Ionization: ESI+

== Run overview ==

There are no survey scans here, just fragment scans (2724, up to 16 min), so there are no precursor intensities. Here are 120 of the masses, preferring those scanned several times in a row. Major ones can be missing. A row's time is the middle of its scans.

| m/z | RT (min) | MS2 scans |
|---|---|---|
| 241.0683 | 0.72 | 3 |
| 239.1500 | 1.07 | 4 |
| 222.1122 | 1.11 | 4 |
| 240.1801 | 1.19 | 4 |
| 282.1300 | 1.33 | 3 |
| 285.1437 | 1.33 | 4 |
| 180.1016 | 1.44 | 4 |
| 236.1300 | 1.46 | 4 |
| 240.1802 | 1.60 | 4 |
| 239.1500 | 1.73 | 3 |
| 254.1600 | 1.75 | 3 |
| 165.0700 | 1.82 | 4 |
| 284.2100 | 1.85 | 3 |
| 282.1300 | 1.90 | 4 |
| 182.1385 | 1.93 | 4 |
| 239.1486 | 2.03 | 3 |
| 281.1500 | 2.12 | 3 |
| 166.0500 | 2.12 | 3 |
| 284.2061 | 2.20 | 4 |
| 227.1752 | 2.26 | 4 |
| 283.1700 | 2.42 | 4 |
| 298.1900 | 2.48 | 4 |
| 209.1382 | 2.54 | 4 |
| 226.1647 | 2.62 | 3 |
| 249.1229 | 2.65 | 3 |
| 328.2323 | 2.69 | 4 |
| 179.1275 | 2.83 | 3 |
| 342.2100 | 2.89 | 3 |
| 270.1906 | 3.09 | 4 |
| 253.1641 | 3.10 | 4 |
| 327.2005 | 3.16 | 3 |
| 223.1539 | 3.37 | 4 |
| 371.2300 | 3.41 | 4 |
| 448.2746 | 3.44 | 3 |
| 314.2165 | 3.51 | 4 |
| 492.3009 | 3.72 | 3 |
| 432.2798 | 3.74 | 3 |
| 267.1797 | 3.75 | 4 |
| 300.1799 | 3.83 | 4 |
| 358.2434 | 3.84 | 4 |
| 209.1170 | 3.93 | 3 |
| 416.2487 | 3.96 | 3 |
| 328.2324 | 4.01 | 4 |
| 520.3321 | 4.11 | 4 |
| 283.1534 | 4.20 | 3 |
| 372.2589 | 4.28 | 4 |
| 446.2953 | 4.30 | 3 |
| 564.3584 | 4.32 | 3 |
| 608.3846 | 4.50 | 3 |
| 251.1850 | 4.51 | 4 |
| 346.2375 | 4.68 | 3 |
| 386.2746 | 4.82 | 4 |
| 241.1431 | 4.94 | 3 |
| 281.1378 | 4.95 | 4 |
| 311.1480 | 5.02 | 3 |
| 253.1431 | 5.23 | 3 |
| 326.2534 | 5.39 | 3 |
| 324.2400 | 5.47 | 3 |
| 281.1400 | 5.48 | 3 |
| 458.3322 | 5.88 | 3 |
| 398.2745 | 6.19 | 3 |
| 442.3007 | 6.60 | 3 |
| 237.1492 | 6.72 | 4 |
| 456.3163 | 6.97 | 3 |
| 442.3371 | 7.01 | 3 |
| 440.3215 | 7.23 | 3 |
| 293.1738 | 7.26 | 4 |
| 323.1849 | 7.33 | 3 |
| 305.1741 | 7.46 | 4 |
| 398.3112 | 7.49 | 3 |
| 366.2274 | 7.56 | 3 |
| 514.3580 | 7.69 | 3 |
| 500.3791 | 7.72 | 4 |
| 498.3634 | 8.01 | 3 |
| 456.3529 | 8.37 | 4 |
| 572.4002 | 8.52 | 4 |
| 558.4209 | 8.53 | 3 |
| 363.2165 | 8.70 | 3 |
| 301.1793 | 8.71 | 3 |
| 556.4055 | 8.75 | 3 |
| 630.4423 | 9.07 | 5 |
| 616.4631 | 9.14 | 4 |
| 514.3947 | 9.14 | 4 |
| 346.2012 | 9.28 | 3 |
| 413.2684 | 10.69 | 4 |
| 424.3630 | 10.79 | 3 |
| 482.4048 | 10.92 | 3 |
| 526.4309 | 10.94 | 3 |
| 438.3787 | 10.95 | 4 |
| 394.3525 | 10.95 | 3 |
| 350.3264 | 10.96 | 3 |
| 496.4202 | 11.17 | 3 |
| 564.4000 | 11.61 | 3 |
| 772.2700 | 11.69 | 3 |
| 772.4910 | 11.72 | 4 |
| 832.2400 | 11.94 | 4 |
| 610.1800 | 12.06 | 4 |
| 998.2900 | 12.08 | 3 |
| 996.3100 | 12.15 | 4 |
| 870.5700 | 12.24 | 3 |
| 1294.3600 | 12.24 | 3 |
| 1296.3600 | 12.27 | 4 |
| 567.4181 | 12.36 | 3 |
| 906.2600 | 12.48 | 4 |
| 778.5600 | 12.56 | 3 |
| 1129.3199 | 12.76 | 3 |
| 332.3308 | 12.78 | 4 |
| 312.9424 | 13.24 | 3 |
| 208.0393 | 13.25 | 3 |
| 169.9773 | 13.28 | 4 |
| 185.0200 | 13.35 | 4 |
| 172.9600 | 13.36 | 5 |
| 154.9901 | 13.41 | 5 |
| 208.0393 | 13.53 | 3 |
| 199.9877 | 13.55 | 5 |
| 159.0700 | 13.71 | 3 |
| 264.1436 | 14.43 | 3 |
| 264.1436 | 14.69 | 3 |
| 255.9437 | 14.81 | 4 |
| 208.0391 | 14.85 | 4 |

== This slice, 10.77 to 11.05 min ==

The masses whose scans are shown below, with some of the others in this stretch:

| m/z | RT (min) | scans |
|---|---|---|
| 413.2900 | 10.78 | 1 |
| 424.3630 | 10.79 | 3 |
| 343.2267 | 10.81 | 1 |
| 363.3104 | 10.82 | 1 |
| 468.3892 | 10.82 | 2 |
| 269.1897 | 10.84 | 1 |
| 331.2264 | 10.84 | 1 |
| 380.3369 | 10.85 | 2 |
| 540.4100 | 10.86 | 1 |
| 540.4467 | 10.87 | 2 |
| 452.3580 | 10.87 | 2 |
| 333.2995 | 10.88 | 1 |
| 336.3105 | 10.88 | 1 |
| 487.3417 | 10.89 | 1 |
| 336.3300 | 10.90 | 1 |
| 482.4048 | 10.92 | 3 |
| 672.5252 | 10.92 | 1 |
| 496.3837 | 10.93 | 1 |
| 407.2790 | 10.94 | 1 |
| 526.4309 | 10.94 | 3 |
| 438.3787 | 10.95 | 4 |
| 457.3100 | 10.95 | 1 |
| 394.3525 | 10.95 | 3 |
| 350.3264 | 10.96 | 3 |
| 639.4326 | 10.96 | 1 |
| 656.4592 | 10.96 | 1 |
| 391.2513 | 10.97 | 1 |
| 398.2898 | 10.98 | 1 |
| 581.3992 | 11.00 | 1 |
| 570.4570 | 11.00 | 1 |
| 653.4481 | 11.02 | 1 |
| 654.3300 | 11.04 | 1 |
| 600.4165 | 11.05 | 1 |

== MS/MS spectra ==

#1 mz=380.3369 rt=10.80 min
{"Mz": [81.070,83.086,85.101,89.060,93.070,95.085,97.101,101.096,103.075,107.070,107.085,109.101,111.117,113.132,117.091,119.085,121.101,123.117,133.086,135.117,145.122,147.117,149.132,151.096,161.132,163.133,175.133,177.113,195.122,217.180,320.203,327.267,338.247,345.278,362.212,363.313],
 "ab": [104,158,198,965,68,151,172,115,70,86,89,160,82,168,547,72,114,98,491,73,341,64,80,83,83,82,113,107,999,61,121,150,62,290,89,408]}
[M+NH4]+ of C20H42O5; a weak lead is 3,6,9,12-Tetraoxatetracosan-1-ol, CCCCCCCCCCCCOCCOCCOCCOCCO or something close to it. Likely class: Organooxygen compounds. A better scan would help confirm this.
Peaks:
m/z 81.070 C6H9+
m/z 83.086 C6H11+
m/z 85.101 C6H13+
m/z 93.070 C7H9+
m/z 95.085 C7H11+
m/z 97.101 C7H13+
m/z 101.096 C6H13O+
m/z 103.075 C5H11O2+
m/z 107.070 C4H11O3+
m/z 107.085 C8H11+
m/z 109.101 C8H13+
m/z 111.117 C8H15+
m/z 113.132 C8H17+
m/z 117.091 C6H13O2+
m/z 119.085 C9H11+
m/z 123.117 C9H15+
m/z 135.117 C10H15+
m/z 145.122 C8H17O2+
m/z 149.132 C11H17+
m/z 151.096 C6H15O4+
m/z 161.132 C12H17+
m/z 163.133 C8H19O3+
m/z 175.133 C9H19O3+
m/z 195.122 C8H19O5+

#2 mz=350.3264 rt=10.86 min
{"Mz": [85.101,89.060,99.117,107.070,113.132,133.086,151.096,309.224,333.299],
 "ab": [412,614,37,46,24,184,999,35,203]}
[M+NH4]+ of C19H40O4; a weak lead is 2-[2-(2-tridecoxyethoxy)ethoxy]ethanol, CCCCCCCCCCCCCOCCOCCOCCO or something close to it. Likely class: Organooxygen compounds.
Peaks:
m/z 85.101 C6H13+
m/z 107.070 C4H11O3+
m/z 151.096 C6H15O4+
m/z 333.299 C19H41O4+ (loss of NH3)

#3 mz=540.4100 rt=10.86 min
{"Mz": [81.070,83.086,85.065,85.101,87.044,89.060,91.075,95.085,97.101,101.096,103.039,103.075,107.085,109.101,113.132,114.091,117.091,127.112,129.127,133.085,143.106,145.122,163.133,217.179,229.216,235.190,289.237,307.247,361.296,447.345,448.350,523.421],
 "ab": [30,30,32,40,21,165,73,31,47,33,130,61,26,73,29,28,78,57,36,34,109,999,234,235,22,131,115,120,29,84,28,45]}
C27H58NO9+; most likely C27H54O9 as [M+NH4]+. No structure assigned.
Peaks:
m/z 89.060 C4H9O2+
m/z 91.075 C4H11O2+
m/z 97.101 C7H13+
m/z 103.039 C4H7O3+
m/z 103.075 C5H11O2+
m/z 109.101 C8H13+
m/z 117.091 C6H13O2+
m/z 127.112 C8H15O+
m/z 143.106 C8H15O2+
m/z 145.122 C8H17O2+
m/z 163.133 C8H19O3+
m/z 217.179 C12H25O3+
m/z 235.190 C12H27O4+
m/z 289.237 C16H33O4+
m/z 307.247 C16H35O5+

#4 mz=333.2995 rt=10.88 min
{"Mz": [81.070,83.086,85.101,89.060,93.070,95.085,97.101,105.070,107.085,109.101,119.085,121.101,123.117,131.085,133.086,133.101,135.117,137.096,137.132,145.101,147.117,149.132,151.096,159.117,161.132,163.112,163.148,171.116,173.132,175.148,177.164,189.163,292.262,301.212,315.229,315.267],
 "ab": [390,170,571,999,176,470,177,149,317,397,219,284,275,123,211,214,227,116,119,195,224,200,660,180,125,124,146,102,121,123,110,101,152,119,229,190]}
Appears at about the same time as scan 2, and together they fit one molecule, C19H40O4, as [M+NH4]+ there and [M+H]+ here. [M+H]+ of C19H40O4; a weak lead is 2-[2-(2-tridecoxyethoxy)ethoxy]ethanol, CCCCCCCCCCCCCOCCOCCOCCO or something close to it.
Structure candidates for C19H40O4 [M+H]+, most likely first:
2-[2-(2-tridecoxyethoxy)ethoxy]ethanol, CCCCCCCCCCCCCOCCOCCOCCO 0.41
something else 0.59
Peaks:
m/z 81.070 C6H9+
m/z 83.086 C6H11+
m/z 85.101 C6H13+
m/z 93.070 C7H9+
m/z 95.085 C7H11+
m/z 97.101 C7H13+
m/z 105.070 C8H9+
m/z 107.085 C8H11+
m/z 109.101 C8H13+
m/z 119.085 C9H11+
m/z 123.117 C9H15+
m/z 135.117 C10H15+
m/z 137.096 C9H13O+
m/z 137.132 C10H17+
m/z 149.132 C11H17+
m/z 151.096 C6H15O4+
m/z 161.132 C12H17+
m/z 163.148 C12H19+
m/z 175.148 C13H19+
m/z 177.164 C13H21+

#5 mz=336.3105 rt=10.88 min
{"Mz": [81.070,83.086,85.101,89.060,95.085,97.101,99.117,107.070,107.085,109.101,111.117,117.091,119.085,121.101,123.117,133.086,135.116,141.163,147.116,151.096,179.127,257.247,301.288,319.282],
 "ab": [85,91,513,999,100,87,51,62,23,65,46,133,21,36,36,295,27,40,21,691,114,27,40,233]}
[M+NH4]+ of C18H38O4; probably Triethylene Glycol Monododecyl Ether, CCCCCCCCCCCCOCCOCCOCCO or a near isomer.
Peaks:
m/z 81.070 C6H9+
m/z 83.086 C6H11+
m/z 85.101 C6H13+
m/z 95.085 C7H11+
m/z 97.101 C7H13+
m/z 99.117 C7H15+
m/z 107.070 C4H11O3+
m/z 109.101 C8H13+
m/z 111.117 C8H15+
m/z 117.091 C6H13O2+
m/z 141.163 C10H21+
m/z 151.096 C6H15O4+
m/z 179.127 C8H19O4+

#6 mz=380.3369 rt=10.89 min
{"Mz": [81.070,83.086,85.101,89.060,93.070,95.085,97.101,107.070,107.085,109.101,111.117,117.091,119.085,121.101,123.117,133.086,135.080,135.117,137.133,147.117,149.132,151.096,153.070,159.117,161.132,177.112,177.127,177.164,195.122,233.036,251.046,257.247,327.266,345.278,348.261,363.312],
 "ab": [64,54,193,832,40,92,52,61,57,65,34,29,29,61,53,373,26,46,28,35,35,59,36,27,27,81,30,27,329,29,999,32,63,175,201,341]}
Composition C20H46NO5+; not identified further. Likely class: Organooxygen compounds.
Peaks:
m/z 81.070 C6H9+
m/z 83.086 C6H11+
m/z 85.101 C6H13+
m/z 95.085 C7H11+
m/z 97.101 C7H13+
m/z 107.070 C4H11O3+
m/z 107.085 C8H11+
m/z 109.101 C8H13+
m/z 123.117 C9H15+
m/z 135.117 C10H15+
m/z 151.096 C6H15O4+
m/z 195.122 C8H19O5+

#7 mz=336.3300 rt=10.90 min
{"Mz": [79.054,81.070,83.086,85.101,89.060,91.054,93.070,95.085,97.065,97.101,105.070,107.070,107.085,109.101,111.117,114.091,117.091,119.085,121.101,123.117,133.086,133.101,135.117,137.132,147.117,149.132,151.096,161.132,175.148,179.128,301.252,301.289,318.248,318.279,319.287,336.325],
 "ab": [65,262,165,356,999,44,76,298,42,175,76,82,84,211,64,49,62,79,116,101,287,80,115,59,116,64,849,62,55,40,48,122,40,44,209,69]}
Small ions: 135.117 C10H15+, 123.117 C9H15+, 119.085 C9H11+, 117.091 C6H13O2+, 111.117 C8H15+, 109.101 C8H13+, 107.085 C8H11+, 107.070 C4H11O3+, 105.070 C8H9+, 97.101 C7H13+, 95.085 C7H11+, 93.070 C7H9+, 89.060 C4H9O2+, 85.101 C6H13+, 83.086 C6H11+, 81.070 C6H9+, 79.054 C6H7+.

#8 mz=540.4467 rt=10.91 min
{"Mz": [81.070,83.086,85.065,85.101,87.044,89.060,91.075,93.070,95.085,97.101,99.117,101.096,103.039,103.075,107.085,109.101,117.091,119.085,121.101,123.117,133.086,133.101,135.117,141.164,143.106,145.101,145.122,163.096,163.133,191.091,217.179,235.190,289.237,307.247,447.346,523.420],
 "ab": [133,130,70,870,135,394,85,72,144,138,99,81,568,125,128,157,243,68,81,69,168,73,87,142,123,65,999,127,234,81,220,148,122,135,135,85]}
C28H62NO8+; most likely C28H58O8 as [M+NH4]+. No structure assigned.
Peaks:
m/z 81.070 C6H9+
m/z 83.086 C6H11+
m/z 85.065 C5H9O+
m/z 85.101 C6H13+
m/z 87.044 C4H7O2+
m/z 91.075 C4H11O2+
m/z 93.070 C7H9+
m/z 95.085 C7H11+
m/z 97.101 C7H13+
m/z 99.117 C7H15+
m/z 101.096 C6H13O+
m/z 103.039 C4H7O3+
m/z 103.075 C5H11O2+
m/z 107.085 C8H11+
m/z 109.101 C8H13+
m/z 117.091 C6H13O2+
m/z 119.085 C9H11+
m/z 123.117 C9H15+
m/z 135.117 C10H15+
m/z 141.164 C10H21+
m/z 143.106 C8H15O2+
m/z 145.122 C8H17O2+
m/z 163.096 C7H15O4+
m/z 163.133 C8H19O3+
m/z 191.091 C8H15O5+
m/z 217.179 C12H25O3+
m/z 235.190 C12H27O4+
m/z 289.237 C16H33O4+
m/z 307.247 C16H35O5+
m/z 523.420 C28H59O8+ (loss of NH3)

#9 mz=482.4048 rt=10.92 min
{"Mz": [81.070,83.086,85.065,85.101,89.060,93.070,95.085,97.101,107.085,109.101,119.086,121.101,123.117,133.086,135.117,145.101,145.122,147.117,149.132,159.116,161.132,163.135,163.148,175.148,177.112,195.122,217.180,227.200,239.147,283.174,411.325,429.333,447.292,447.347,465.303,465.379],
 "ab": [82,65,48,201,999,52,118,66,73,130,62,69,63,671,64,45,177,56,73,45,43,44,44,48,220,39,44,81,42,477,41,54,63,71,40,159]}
C25H56NO7+; most likely C25H52O7 as [M+NH4]+. No structure assigned.
Structure candidates for C25H52O7 [M+NH4]+, most likely first:
CCCCCCCCCCCCCOCCOCCOCCOCCOCCOCCO 0.13
CCCCCCCCCCCC(C)OCCOCCOCCOCCOCCOCCO (in silico) 0.07
something else 0.80
Peaks:
m/z 81.070 C6H9+
m/z 83.086 C6H11+
m/z 85.065 C5H9O+
m/z 85.101 C6H13+
m/z 93.070 C7H9+
m/z 95.085 C7H11+
m/z 97.101 C7H13+
m/z 107.085 C8H11+
m/z 109.101 C8H13+
m/z 119.086 C9H11+
m/z 123.117 C9H15+
m/z 135.117 C10H15+
m/z 145.122 C8H17O2+
m/z 149.132 C11H17+
m/z 161.132 C12H17+
m/z 163.148 C12H19+
m/z 175.148 C13H19+
m/z 217.180 C12H25O3+
m/z 227.200 C14H27O2+
m/z 283.174 C12H27O7+
m/z 465.379 C25H53O7+ (loss of NH3)

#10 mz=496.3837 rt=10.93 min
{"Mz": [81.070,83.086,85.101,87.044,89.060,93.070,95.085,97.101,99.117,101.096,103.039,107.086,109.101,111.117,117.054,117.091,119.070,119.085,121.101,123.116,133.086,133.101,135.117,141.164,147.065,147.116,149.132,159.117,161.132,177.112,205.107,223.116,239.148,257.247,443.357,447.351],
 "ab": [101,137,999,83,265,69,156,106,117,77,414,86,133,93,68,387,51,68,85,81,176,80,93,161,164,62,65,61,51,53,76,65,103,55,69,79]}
C25H54NO8+; most likely C25H50O8 as [M+NH4]+. No structure assigned. A better scan would help confirm this.
Peaks:
m/z 81.070 C6H9+
m/z 83.086 C6H11+
m/z 85.101 C6H13+
m/z 87.044 C4H7O2+
m/z 89.060 C4H9O2+
m/z 93.070 C7H9+
m/z 95.085 C7H11+
m/z 97.101 C7H13+
m/z 99.117 C7H15+
m/z 101.096 C6H13O+
m/z 103.039 C4H7O3+
m/z 107.086 C8H11+
m/z 109.101 C8H13+
m/z 111.117 C8H15+
m/z 117.054 C5H9O3+
m/z 117.091 C6H13O2+
m/z 119.070 C5H11O3+
m/z 119.085 C9H11+
m/z 123.116 C9H15+
m/z 135.117 C10H15+
m/z 141.164 C10H21+
m/z 147.065 C6H11O4+
m/z 149.132 C11H17+
m/z 161.132 C12H17+
m/z 177.112 C8H17O4+
m/z 205.107 C9H17O5+
m/z 223.116 C9H19O6+
m/z 239.148 C10H23O6+
m/z 257.247 C16H33O2+

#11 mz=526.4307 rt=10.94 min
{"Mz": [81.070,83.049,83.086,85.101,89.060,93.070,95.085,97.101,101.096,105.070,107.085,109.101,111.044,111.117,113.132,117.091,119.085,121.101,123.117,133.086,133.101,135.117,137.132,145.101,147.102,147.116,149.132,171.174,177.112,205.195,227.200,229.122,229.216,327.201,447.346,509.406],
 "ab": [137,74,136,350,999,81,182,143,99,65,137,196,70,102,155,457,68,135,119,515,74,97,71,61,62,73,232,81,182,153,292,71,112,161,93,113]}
C27H60NO8+; most likely C27H56O8 as [M+NH4]+. No structure assigned.
Structure candidates for C27H56O8 [M+NH4]+, most likely first:
CCCCCCCCCCCCCOCCOCCOCCOCCOCCOCCOCCO 0.29
CCCCCCCCC(CCCC)OCCOCCOCCOCCOCCOCCOCCO 0.04
CC(C)CCCCCCCCCCOCCOCCOCCOCCOCCOCCOCCO 0.03
something else 0.64
Peaks:
m/z 81.070 C6H9+
m/z 83.049 C5H7O+
m/z 83.086 C6H11+
m/z 85.101 C6H13+
m/z 93.070 C7H9+
m/z 95.085 C7H11+
m/z 97.101 C7H13+
m/z 101.096 C6H13O+
m/z 105.070 C8H9+
m/z 107.085 C8H11+
m/z 109.101 C8H13+
m/z 111.044 C6H7O2+
m/z 111.117 C8H15+
m/z 113.132 C8H17+
m/z 117.091 C6H13O2+
m/z 119.085 C9H11+
m/z 123.117 C9H15+
m/z 135.117 C10H15+
m/z 137.132 C10H17+
m/z 147.102 C7H15O3+
m/z 149.132 C11H17+
m/z 171.174 C11H23O+
m/z 205.195 C15H25+
m/z 227.200 C14H27O2+
m/z 229.216 C14H29O2+
m/z 327.201 C14H31O8+

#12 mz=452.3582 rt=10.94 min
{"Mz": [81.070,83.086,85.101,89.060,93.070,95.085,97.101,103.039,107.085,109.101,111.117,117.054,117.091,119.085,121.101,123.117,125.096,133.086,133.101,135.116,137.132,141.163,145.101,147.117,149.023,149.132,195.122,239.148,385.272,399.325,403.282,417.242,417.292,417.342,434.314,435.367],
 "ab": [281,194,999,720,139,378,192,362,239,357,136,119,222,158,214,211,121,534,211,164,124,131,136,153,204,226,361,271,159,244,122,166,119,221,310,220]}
C23H50NO7+; most likely C23H46O7 as [M+NH4]+. No structure assigned. A better scan would help confirm this.
Structure candidates for C23H46O7 [M+NH4]+, most likely first:
CCCCCCCCCCCCCOC(=O)COCCOCCOCCOCCO 0.34
CCCCCCCCCCCCCOCCOCCOCCOCCOCC(=O)O 0.04
something else 0.62
Peaks:
m/z 81.070 C6H9+
m/z 83.086 C6H11+
m/z 85.101 C6H13+
m/z 89.060 C4H9O2+
m/z 93.070 C7H9+
m/z 95.085 C7H11+
m/z 97.101 C7H13+
m/z 103.039 C4H7O3+
m/z 107.085 C8H11+
m/z 109.101 C8H13+
m/z 111.117 C8H15+
m/z 117.054 C5H9O3+
m/z 117.091 C6H13O2+
m/z 119.085 C9H11+
m/z 123.117 C9H15+
m/z 125.096 C8H13O+
m/z 135.116 C10H15+
m/z 137.132 C10H17+
m/z 141.163 C10H21+
m/z 149.132 C11H17+
m/z 195.122 C8H19O5+
m/z 239.148 C10H23O6+

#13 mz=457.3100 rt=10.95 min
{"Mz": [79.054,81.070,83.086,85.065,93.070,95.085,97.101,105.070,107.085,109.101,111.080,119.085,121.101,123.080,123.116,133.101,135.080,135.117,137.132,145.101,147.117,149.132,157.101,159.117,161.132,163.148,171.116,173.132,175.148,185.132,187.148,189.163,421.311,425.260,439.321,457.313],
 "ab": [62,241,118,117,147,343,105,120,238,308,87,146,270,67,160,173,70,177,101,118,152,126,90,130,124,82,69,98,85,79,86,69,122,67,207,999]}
Tentative formulas, best first: C32H41O2+ 0.80. Assuming C32H41O2+: assigned product ions: 189.163 C14H21+, 187.148 C14H19+, 185.132 C14H17+, 175.148 C13H19+, 173.132 C13H17+, 171.116 C13H15+, 163.148 C12H19+, 161.132 C12H17+, 157.101 C12H13+, 149.132 C11H17+, 137.132 C10H17+, 135.117 C10H15+, 135.080 C9H11O+, 123.116 C9H15+, 123.080 C8H11O+, 119.085 C9H11+, 111.080 C7H11O+, 109.101 C8H13+, 107.085 C8H11+, 105.070 C8H9+, 97.101 C7H13+, 95.085 C7H11+, 93.070 C7H9+, 85.065 C5H9O+, 83.086 C6H11+, 81.070 C6H9+, 79.054 C6H7+.

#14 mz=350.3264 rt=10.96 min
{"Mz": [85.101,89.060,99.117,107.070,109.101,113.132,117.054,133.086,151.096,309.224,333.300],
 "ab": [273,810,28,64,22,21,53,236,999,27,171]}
[M+NH4]+ of C19H40O4; a weak lead is 2-[2-(2-tridecoxyethoxy)ethoxy]ethanol, CCCCCCCCCCCCCOCCOCCOCCO or something close to it. Likely class: Organooxygen compounds.
Peaks:
m/z 85.101 C6H13+
m/z 107.070 C4H11O3+
m/z 117.054 C5H9O3+
m/z 151.096 C6H15O4+
m/z 333.300 C19H41O4+ (loss of NH3)

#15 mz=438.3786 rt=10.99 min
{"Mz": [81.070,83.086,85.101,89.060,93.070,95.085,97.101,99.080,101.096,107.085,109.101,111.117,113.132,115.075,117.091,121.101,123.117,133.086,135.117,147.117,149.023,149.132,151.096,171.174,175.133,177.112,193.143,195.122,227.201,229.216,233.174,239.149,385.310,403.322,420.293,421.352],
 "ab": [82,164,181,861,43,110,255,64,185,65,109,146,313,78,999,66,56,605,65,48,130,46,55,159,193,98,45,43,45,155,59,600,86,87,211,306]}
[M+NH4]+ of C23H48O6; a weak lead is 2-[2-[2-[2-(2-tridecoxyethoxy)ethoxy]ethoxy]ethoxy]ethanol, CCCCCCCCCCCCCOCCOCCOCCOCCOCCO or something close to it.
Structure candidates for C23H48O6 [M+NH4]+, most likely first:
2-[2-[2-[2-(2-tridecoxyethoxy)ethoxy]ethoxy]ethoxy]ethanol, CCCCCCCCCCCCCOCCOCCOCCOCCOCCO 0.29
something else 0.71
Peaks:
m/z 81.070 C6H9+
m/z 83.086 C6H11+
m/z 85.101 C6H13+
m/z 93.070 C7H9+
m/z 95.085 C7H11+
m/z 97.101 C7H13+
m/z 99.080 C6H11O+
m/z 101.096 C6H13O+
m/z 107.085 C8H11+
m/z 109.101 C8H13+
m/z 111.117 C8H15+
m/z 113.132 C8H17+
m/z 115.075 C6H11O2+
m/z 117.091 C6H13O2+
m/z 123.117 C9H15+
m/z 135.117 C10H15+
m/z 149.132 C11H17+
m/z 151.096 C6H15O4+
m/z 171.174 C11H23O+
m/z 175.133 C9H19O3+
m/z 193.143 C9H21O4+
m/z 195.122 C8H19O5+
m/z 227.201 C14H27O2+
m/z 229.216 C14H29O2+
m/z 233.174 C12H25O4+
m/z 239.149 C10H23O6+
m/z 421.352 C23H49O6+ (loss of NH3)

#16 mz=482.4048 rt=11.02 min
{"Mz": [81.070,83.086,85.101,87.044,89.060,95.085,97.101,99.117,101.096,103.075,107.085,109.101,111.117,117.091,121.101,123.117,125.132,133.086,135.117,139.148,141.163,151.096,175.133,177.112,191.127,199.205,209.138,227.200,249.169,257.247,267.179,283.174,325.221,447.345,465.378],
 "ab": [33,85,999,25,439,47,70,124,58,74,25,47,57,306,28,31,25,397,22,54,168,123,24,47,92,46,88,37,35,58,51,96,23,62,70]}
[M+NH4]+ of C25H52O7; a weak lead is CCCCCCCCCCCCCOCCOCCOCCOCCOCCOCCO or something close to it. Likely class: Organooxygen compounds.
Peaks:
m/z 83.086 C6H11+
m/z 85.101 C6H13+
m/z 95.085 C7H11+
m/z 97.101 C7H13+
m/z 99.117 C7H15+
m/z 101.096 C6H13O+
m/z 103.075 C5H11O2+
m/z 109.101 C8H13+
m/z 111.117 C8H15+
m/z 117.091 C6H13O2+
m/z 139.148 C10H19+
m/z 141.163 C10H21+
m/z 151.096 C6H15O4+
m/z 191.127 C9H19O4+
m/z 199.205 C13H27O+
m/z 209.138 C9H21O5+
m/z 257.247 C16H33O2+
m/z 267.179 C12H27O6+
m/z 283.174 C12H27O7+
m/z 465.378 C25H53O7+ (loss of NH3)

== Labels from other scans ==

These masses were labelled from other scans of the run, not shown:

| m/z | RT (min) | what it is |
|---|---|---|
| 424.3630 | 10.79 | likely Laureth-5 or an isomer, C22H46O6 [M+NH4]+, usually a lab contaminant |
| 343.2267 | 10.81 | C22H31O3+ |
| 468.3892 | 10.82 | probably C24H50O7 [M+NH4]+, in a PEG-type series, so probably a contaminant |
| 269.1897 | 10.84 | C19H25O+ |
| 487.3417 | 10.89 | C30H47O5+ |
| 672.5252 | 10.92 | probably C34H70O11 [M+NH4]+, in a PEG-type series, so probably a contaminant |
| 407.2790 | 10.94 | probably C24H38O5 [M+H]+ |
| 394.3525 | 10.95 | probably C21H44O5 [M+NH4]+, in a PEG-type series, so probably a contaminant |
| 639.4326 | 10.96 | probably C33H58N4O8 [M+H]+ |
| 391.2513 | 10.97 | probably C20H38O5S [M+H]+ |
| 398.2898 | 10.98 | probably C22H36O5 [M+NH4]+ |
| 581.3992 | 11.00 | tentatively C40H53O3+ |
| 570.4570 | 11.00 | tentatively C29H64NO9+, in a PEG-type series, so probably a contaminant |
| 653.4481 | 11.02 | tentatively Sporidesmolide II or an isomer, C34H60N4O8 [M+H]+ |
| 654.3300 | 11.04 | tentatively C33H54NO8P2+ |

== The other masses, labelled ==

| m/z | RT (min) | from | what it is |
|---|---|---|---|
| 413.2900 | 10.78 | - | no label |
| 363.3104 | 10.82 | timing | probably [M+H]+ of the molecule that gives 380.3369 (tentatively 3,6,9,12-Tetraoxatetracosan-1-ol or an isomer), usually a lab contaminant |
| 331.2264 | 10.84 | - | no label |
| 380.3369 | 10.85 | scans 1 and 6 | tentatively 3,6,9,12-Tetraoxatetracosan-1-ol or an isomer, C20H42O5 [M+NH4]+, usually a lab contaminant |
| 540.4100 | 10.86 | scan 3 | probably C27H54O9 [M+NH4]+ |
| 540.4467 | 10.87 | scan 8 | probably C28H58O8 [M+NH4]+, in a PEG-type series, so probably a contaminant |
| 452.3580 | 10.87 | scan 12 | probably C23H46O7 [M+NH4]+ |
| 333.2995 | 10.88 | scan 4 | tentatively 2-[2-(2-tridecoxyethoxy)ethoxy]ethanol or an isomer, C19H40O4 [M+H]+, usually a lab contaminant |
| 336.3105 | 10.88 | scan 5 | likely Triethylene Glycol Monododecyl Ether or an isomer, C18H38O4 [M+NH4]+, usually a lab contaminant |
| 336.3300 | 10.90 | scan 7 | no label |
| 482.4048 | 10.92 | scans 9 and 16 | tentatively CCCCCCCCCCCCCOCCOCCOCCOCCOCCOCCO or an isomer, C25H52O7 [M+NH4]+, usually a lab contaminant |
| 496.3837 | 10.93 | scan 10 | probably C25H50O8 [M+NH4]+ |
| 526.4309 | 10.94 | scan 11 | probably C27H56O8 [M+NH4]+, in a PEG-type series, so probably a contaminant |
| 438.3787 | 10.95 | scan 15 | tentatively 2-[2-[2-[2-(2-tridecoxyethoxy)ethoxy]ethoxy]ethoxy]ethanol or an isomer, C23H48O6 [M+NH4]+, usually a lab contaminant |
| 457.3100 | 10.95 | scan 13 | no label |
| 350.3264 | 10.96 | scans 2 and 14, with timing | probably [M+NH4]+ of the molecule that gives 333.2995 (tentatively 2-[2-(2-tridecoxyethoxy)ethoxy]ethanol or an isomer), usually a lab contaminant |
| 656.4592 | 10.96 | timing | probably [M+NH4]+ of the molecule that gives 639.4326 (C33H58N4O8) |
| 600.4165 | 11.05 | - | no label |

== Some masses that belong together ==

- At 10.85 min, 2 masses probably come from one molecule, tentatively 3,6,9,12-Tetraoxatetracosan-1-ol or an isomer (C20H42O5), usually a lab contaminant: 380.3369 [M+NH4]+ and 363.3104 [M+H]+.
- At 10.88 min, 2 masses probably come from one molecule, tentatively 2-[2-(2-tridecoxyethoxy)ethoxy]ethanol or an isomer (C19H40O4), usually a lab contaminant: 333.2995 [M+H]+ and 350.3264 [M+NH4]+.
- At 10.96 min, 2 masses probably come from one molecule, C33H58N4O8: 639.4326 [M+H]+ and 656.4592 [M+NH4]+.